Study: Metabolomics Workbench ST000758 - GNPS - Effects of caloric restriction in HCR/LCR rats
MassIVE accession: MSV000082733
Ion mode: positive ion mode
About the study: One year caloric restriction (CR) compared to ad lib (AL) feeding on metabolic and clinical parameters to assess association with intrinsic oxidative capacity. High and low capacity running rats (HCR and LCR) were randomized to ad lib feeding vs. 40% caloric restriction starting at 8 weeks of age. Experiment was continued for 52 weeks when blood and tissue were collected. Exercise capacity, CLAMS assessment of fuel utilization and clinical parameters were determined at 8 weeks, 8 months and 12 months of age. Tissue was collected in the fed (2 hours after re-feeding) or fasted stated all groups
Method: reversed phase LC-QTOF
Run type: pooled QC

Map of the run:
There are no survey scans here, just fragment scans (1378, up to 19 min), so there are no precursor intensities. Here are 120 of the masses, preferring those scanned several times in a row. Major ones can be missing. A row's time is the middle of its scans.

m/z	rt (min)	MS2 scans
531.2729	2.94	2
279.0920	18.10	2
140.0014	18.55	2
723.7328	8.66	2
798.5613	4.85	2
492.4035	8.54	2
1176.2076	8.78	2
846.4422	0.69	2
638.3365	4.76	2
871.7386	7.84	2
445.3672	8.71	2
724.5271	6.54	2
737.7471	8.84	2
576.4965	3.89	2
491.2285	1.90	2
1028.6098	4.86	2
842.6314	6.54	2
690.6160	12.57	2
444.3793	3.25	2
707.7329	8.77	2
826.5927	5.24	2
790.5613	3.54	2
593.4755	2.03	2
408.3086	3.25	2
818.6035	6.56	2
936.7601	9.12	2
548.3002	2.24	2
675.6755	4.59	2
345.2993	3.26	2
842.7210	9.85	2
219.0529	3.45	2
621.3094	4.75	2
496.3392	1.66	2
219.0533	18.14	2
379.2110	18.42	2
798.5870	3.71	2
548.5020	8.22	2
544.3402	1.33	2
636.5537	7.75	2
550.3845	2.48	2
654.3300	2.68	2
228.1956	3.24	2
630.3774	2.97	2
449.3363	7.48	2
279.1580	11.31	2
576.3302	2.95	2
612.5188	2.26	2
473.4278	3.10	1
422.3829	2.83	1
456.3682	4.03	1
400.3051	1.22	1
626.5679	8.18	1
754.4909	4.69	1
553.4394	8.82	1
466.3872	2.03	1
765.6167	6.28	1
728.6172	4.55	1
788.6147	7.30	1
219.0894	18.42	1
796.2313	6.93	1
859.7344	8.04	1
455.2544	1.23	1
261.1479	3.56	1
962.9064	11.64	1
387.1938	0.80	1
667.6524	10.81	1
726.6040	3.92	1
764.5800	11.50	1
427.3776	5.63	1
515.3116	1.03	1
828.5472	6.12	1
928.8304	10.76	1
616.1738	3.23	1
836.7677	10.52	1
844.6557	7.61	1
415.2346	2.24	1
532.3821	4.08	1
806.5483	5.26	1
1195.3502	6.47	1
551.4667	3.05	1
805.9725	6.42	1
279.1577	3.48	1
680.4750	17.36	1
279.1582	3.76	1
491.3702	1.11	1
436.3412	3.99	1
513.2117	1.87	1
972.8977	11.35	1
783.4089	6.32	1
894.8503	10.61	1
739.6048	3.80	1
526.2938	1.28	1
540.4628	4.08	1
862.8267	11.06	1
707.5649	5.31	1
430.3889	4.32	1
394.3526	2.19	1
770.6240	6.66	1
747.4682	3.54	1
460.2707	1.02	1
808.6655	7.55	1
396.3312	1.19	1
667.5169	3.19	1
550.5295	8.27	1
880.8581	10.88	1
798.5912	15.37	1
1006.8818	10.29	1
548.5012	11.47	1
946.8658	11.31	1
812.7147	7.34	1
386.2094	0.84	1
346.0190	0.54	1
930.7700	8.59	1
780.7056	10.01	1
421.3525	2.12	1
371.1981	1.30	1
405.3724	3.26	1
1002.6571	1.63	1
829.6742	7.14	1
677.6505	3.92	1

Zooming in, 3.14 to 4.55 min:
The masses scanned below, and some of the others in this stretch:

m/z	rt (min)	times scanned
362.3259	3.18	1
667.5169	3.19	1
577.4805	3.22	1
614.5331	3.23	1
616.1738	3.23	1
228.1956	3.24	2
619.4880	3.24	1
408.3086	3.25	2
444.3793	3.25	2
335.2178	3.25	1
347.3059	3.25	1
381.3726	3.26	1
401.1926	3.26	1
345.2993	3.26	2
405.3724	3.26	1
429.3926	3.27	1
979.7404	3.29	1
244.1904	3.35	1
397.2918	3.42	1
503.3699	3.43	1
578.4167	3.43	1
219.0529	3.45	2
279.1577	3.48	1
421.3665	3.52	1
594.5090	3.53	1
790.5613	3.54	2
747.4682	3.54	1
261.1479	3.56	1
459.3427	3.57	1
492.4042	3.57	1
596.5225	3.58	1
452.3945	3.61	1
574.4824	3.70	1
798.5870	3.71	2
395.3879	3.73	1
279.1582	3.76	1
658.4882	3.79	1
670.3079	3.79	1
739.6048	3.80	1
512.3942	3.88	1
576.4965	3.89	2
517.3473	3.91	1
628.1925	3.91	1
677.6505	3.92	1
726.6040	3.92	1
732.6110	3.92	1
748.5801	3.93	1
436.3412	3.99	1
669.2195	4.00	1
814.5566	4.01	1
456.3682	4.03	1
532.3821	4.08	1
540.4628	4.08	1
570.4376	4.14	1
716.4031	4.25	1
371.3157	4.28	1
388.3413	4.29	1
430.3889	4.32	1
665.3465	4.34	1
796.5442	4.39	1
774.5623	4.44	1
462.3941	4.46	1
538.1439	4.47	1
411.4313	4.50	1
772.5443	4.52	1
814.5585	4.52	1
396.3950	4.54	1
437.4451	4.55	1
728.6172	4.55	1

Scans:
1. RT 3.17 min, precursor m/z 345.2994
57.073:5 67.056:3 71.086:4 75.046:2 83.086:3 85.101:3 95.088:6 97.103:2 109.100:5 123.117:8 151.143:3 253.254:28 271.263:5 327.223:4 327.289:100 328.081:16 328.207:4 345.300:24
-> Tentatively the lipid MG 17:0 (C20H40O4, [M+H]+). Estimated probability 0.62.
Peaks:
  345.300 = C20H41O4+ precursor
  327.289 = C20H39O3+
  271.263 = C17H35O2+
  253.254 = C17H33O+
  123.117 = C9H15+
  109.100 = C8H13+
  71.086 = C5H11+

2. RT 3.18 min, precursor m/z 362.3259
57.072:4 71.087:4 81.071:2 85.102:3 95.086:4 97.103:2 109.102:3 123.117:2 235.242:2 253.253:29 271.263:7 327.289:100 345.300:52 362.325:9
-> Appears at about the same time as scan 1, and the two masses fit one molecule, C20H40O4, as [M+H]+ there and [M+NH4]+ here. Likely the lipid MG 17:0 (C20H40O4, [M+NH4]+). Estimated probability 0.83.
Peaks:
  362.325 = C20H44NO4+ precursor
  345.300 = C20H41O4+
  327.289 = C20H39O3+
  271.263 = C17H35O2+
  253.253 = C17H33O+
  95.086 = C7H11+

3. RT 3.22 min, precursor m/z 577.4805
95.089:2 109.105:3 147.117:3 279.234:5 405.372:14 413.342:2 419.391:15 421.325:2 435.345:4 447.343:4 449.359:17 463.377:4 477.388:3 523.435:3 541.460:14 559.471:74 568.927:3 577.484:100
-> Tentative composition C36H65O5+. Estimated probability 0.56.
Peaks:
  577.484 = C36H65O5+ precursor
  559.471 = C36H63O4+
  541.460 = C36H61O3+
  523.435 = C32H59O5+
  463.377 = C29H51O4+
  435.345 = C27H47O4+
  419.391 = C28H51O2+
  405.372 = C27H49O2+
  279.234 = C18H31O2+

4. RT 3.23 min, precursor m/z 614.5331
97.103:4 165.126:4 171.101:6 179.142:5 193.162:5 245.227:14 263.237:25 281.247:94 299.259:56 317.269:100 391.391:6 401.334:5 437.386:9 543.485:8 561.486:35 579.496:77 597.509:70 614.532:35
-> Ion formula C36H72NO6+; adduct and structure open. Estimated probability 0.95.
Peaks:
  614.532 = C36H72NO6+ precursor
  597.509 = C36H69O6+
  579.496 = C36H67O5+
  561.486 = C36H65O4+
  317.269 = C18H37O4+
  299.259 = C18H35O3+
  281.247 = C18H33O2+
  263.237 = C18H31O+
  245.227 = C18H29+
  179.142 = C12H19O+
  171.101 = C9H15O3+

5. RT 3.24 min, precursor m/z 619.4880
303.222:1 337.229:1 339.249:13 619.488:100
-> Ion C36H68NaO6+, likely [M+Na]+ of C36H68O6; structure open. Another ion of the same compound would help confirm this. Estimated probability 0.84.
Peaks:
  619.488 = C36H68NaO6+ precursor
  339.249 = C18H36NaO4+

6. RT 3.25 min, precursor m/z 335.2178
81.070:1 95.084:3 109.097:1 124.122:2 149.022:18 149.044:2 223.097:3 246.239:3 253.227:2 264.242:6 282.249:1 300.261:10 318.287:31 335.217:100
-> Tentative composition C18H32NaO4+. Another ion of the same compound would help confirm this.

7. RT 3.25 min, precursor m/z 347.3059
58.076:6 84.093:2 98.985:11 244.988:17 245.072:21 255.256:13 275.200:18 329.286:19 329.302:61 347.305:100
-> Tentative composition C20H41O4+. The selected precursor is its M+2 isotope peak.

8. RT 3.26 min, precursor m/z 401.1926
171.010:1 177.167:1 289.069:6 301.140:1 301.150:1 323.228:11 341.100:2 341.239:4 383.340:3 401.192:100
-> Tentative composition C21H30NaO6+.

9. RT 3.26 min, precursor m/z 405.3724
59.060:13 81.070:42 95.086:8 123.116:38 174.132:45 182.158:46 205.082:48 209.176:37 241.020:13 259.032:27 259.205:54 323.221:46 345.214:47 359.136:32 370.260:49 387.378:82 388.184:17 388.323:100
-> Fragments with one fitting formula: 123.116 C9H15+, 95.086 C7H11+, 81.070 C6H9+, 59.060 C2H7N2+.

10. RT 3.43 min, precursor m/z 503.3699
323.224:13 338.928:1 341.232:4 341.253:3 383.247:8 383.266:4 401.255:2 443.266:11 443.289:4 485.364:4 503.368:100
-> Tentative composition C29H52NaO5+. Another ion of the same compound would help confirm this.

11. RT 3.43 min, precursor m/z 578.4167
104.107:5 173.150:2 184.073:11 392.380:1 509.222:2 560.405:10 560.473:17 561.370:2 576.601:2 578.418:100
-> Fragments are those of a lysophosphatidylcholine. Mass fits LPC 22:1, C30H60NO7P, as [M+H]+.
Peaks:
  578.418 = C30H61NO7P+ precursor
  560.405 = C30H59NO6P+
  184.073 = C5H15NO4P+
  104.107 = C5H14NO+

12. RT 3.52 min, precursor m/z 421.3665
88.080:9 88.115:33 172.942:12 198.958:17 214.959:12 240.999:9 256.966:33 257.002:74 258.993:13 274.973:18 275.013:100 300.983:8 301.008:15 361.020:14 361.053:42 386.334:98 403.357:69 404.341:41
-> Losses from the precursor: NH3 to 404.341, H2O to 403.357.

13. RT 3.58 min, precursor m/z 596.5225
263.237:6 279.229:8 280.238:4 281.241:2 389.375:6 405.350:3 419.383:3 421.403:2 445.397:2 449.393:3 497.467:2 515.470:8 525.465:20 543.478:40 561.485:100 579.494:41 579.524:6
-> Tentative composition C36H70NO5+. Estimated probability 0.76.
Peaks:
  561.485 = C36H65O4+
  543.478 = C36H63O3+
  525.465 = C36H61O2+
  263.237 = C18H31O+

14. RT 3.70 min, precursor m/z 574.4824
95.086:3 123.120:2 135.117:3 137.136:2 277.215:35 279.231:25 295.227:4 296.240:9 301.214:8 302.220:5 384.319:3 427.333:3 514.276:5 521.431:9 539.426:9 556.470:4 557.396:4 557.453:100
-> Ion formula C36H64NO4+; adduct and structure open. A better scan would help confirm this.

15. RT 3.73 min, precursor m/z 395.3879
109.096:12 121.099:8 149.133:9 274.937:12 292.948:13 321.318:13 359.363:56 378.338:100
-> Tentative composition C26H51O2+. A better scan would help confirm this.

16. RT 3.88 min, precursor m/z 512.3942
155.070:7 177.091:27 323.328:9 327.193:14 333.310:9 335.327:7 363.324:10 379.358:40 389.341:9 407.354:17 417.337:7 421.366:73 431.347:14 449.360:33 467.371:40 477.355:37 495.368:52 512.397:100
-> Ion C29H54NO6+, likely [M+NH4]+ of C29H50O6; structure open. Estimated probability 0.87.
Peaks:
  512.397 = C29H54NO6+ precursor
  495.368 = C29H51O6+
  477.355 = C29H49O5+
  467.371 = C28H51O5+
  449.360 = C28H49O4+
  421.366 = C27H49O3+
  417.337 = C27H45O3+
  407.354 = C26H47O3+
  389.341 = C26H45O2+
  379.358 = C25H47O2+
  363.324 = C24H43O2+
  177.091 = C11H13O2+
  155.070 = C8H11O3+

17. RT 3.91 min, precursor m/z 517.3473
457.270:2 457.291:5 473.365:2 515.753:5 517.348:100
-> Comes out with scan 16, and together they fit one molecule, C29H50O6, as [M+NH4]+ there and [M+Na]+ here. The ion is then C29H50NaO6+.

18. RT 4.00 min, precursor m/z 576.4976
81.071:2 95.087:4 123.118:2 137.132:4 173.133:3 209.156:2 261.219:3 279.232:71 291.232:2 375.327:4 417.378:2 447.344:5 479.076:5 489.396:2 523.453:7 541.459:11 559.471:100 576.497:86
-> Ion C36H66NO4+, likely [M+NH4]+ of C36H62O4; structure open. Estimated probability 0.97. Class: Fatty Acyls.
Peaks:
  576.497 = C36H66NO4+ precursor
  559.471 = C36H63O4+
  541.459 = C36H61O3+
  523.453 = C36H59O2+
  375.327 = C25H43O2+
  279.232 = C18H31O2+

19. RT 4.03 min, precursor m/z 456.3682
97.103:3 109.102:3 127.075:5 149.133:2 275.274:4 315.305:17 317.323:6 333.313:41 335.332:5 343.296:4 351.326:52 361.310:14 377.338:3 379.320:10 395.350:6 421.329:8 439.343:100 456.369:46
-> Ion C26H50NO5+, likely [M+NH4]+ of C26H46O5; structure open. Estimated probability 0.99. Class: Fatty Acyls.
Candidates for C26H46O5 [M+NH4]+, with the chance of each:
  0.46 CCCCCCCCCCCCCCCCCC=C1CC(CO)(COC(C)=O)OC1=O
  0.54 none of these
Peaks:
  456.369 = C26H50NO5+ precursor
  439.343 = C26H47O5+
  421.329 = C26H45O4+
  379.320 = C24H43O3+
  361.310 = C24H41O2+
  351.326 = C23H43O2+
  335.332 = C23H43O+
  333.313 = C23H41O+
  315.305 = C23H39+
  127.075 = C7H11O2+

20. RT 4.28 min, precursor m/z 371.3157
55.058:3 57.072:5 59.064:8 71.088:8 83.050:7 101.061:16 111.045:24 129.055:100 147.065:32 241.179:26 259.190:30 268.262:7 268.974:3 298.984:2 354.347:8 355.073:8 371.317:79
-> Level 3: C22H42O4 | [M+H]+ | Di(2-ethylhexyl) adipate or isomer | CCCCC(CC)COC(=O)CCCCC(=O)OCC(CC)CCCC. Belongs to Lipids and lipid-like molecules > Fatty Acyls.
Peaks:
  371.317 = C22H43O4+ precursor
  259.190 = C14H27O4+
  241.179 = C14H25O3+
  147.065 = C6H11O4+
  129.055 = C6H9O3+
  111.045 = C6H7O2+
  101.061 = C5H9O2+
  83.050 = C5H7O+

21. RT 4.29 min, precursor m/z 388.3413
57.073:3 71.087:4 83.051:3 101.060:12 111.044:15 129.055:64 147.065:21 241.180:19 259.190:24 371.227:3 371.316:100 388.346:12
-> Elutes with scan 20, and the two masses fit one molecule, C22H42O4, as [M+H]+ there and [M+NH4]+ here. So this ion is probably C22H46NO4+.
Peaks:
  388.346 = C22H46NO4+ precursor
  371.316 = C22H43O4+
  259.190 = C14H27O4+
  147.065 = C6H11O4+
  129.055 = C6H9O3+
  111.044 = C6H7O2+
  101.060 = C5H9O2+

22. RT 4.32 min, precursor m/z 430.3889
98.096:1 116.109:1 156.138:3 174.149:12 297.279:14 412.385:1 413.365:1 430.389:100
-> Ion formula C25H52NO4+; adduct and structure open. Estimated probability 1.00. Class: Fatty Acyls.
Peaks:
  430.389 = C25H52NO4+ precursor
  413.365 = C25H49O4+
  297.279 = C19H37O2+
  174.149 = C9H20NO2+
  156.138 = C9H18NO+
  98.096 = C6H12N+

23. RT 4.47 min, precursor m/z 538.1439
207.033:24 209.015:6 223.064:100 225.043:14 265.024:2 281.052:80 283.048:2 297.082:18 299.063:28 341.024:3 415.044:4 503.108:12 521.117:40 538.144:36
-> Losses from the precursor: NH3 to 521.117, H2O + NH3 to 503.108.

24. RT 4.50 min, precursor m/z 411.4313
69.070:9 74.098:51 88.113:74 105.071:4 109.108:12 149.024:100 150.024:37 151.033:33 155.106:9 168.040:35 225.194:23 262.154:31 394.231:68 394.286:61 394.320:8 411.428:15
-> Fragments with one fitting formula: 168.040 C6H6N3O3+, 88.113 C5H14N+, 69.070 C5H9+.

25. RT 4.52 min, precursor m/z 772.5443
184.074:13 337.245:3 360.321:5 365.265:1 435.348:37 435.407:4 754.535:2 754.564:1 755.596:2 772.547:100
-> Tentatively the lipid PC 34:3;O (C42H78NO9P, [M+H]+). Estimated probability 0.57.
Peaks:
  772.547 = C42H79NO9P+ precursor
  754.535 = C42H77NO8P+
  435.348 = C27H47O4+
  184.074 = C5H15NO4P+

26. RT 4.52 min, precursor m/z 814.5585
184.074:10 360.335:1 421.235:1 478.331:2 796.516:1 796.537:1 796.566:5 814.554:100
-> Tentative composition C44H81NO10P+. Estimated probability 0.82. Class: Glycerophospholipids.
Peaks:
  814.554 = C44H81NO10P+ precursor
  478.331 = C24H49NO6P+
  184.074 = C5H15NO4P+

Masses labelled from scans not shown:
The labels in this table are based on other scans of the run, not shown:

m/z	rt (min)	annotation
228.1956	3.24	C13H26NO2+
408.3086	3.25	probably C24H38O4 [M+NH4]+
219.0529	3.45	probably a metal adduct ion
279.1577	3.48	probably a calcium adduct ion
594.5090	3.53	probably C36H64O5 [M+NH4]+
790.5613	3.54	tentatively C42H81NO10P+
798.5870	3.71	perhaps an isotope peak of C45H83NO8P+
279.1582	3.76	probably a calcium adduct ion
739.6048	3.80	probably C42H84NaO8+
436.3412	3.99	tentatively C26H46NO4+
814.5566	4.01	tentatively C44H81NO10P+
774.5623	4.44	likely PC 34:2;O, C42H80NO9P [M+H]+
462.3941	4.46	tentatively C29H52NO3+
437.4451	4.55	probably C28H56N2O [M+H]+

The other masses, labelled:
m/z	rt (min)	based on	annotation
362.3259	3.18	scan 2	likely MG 17:0, C20H40O4 [M+NH4]+
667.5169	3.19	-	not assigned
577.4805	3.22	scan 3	tentatively C36H65O5+
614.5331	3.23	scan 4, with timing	probably [M+NH4]+ of the molecule that gives 619.4880 (C36H68O6)
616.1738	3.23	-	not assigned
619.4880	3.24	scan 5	probably C36H68O6 [M+Na]+
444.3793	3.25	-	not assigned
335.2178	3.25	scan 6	tentatively C18H32NaO4+
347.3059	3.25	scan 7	perhaps an isotope peak of C20H41O4+
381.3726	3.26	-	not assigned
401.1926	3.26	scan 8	tentatively C21H30NaO6+
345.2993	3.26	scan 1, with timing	probably [M+H]+ of the molecule that gives 362.3259 (likely MG 17:0)
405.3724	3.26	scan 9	not assigned
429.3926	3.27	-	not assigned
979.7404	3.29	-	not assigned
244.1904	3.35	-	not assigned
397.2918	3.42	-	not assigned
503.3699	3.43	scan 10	tentatively C29H52NaO5+
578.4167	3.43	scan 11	LPC 22:1, C30H60NO7P [M+H]+
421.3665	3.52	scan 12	not assigned
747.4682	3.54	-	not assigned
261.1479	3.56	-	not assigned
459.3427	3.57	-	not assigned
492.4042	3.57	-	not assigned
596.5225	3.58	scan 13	tentatively C36H70NO5+
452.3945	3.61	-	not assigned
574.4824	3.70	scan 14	probably C36H64NO4+
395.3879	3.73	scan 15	tentatively C26H51O2+
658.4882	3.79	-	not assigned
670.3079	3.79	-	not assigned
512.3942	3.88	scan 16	probably C29H50O6 [M+NH4]+
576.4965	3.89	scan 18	probably C36H62O4 [M+NH4]+
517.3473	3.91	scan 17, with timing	probably [M+Na]+ of the molecule that gives 512.3942 (C29H50O6)
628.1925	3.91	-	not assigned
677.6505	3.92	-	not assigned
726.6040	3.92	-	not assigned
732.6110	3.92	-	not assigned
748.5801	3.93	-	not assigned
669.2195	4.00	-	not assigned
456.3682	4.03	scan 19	probably C26H46O5 [M+NH4]+
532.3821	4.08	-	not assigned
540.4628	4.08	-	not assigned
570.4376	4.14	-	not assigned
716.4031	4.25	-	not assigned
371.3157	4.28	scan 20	tentatively Di(2-ethylhexyl) adipate or an isomer, C22H42O4 [M+H]+, usually a lab contaminant
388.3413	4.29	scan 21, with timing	probably [M+NH4]+ of the molecule that gives 371.3157 (tentatively Di(2-ethylhexyl) adipate or an isomer), usually a lab contaminant
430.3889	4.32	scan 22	C25H52NO4+
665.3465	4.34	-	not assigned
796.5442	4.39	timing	probably [M+Na]+ of the molecule that gives 774.5623 (likely PC 34:2;O)
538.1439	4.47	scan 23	not assigned
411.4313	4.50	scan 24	not assigned
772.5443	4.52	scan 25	tentatively PC 34:3;O, C42H78NO9P [M+H]+
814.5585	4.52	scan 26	tentatively C44H81NO10P+
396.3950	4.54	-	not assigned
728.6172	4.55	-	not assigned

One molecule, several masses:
- At 3.18 min, 2 masses probably come from one molecule, likely MG 17:0 (C20H40O4): 362.3259 [M+NH4]+ and 345.2993 [M+H]+.
- At 3.24 min, 2 masses probably come from one molecule, C36H68O6: 619.4880 [M+Na]+ and 614.5331 [M+NH4]+.
- At 3.88 min, 2 masses probably come from one molecule, C29H50O6: 512.3942 [M+NH4]+ and 517.3473 [M+Na]+.
- At 4.28 min, 2 masses probably come from one molecule, tentatively Di(2-ethylhexyl) adipate or an isomer (C22H42O4), usually a lab contaminant: 371.3157 [M+H]+ and 388.3413 [M+NH4]+.
- At 4.44 min, 2 masses probably come from one molecule, likely PC 34:2;O (C42H80NO9P): 774.5623 [M+H]+ and 796.5442 [M+Na]+.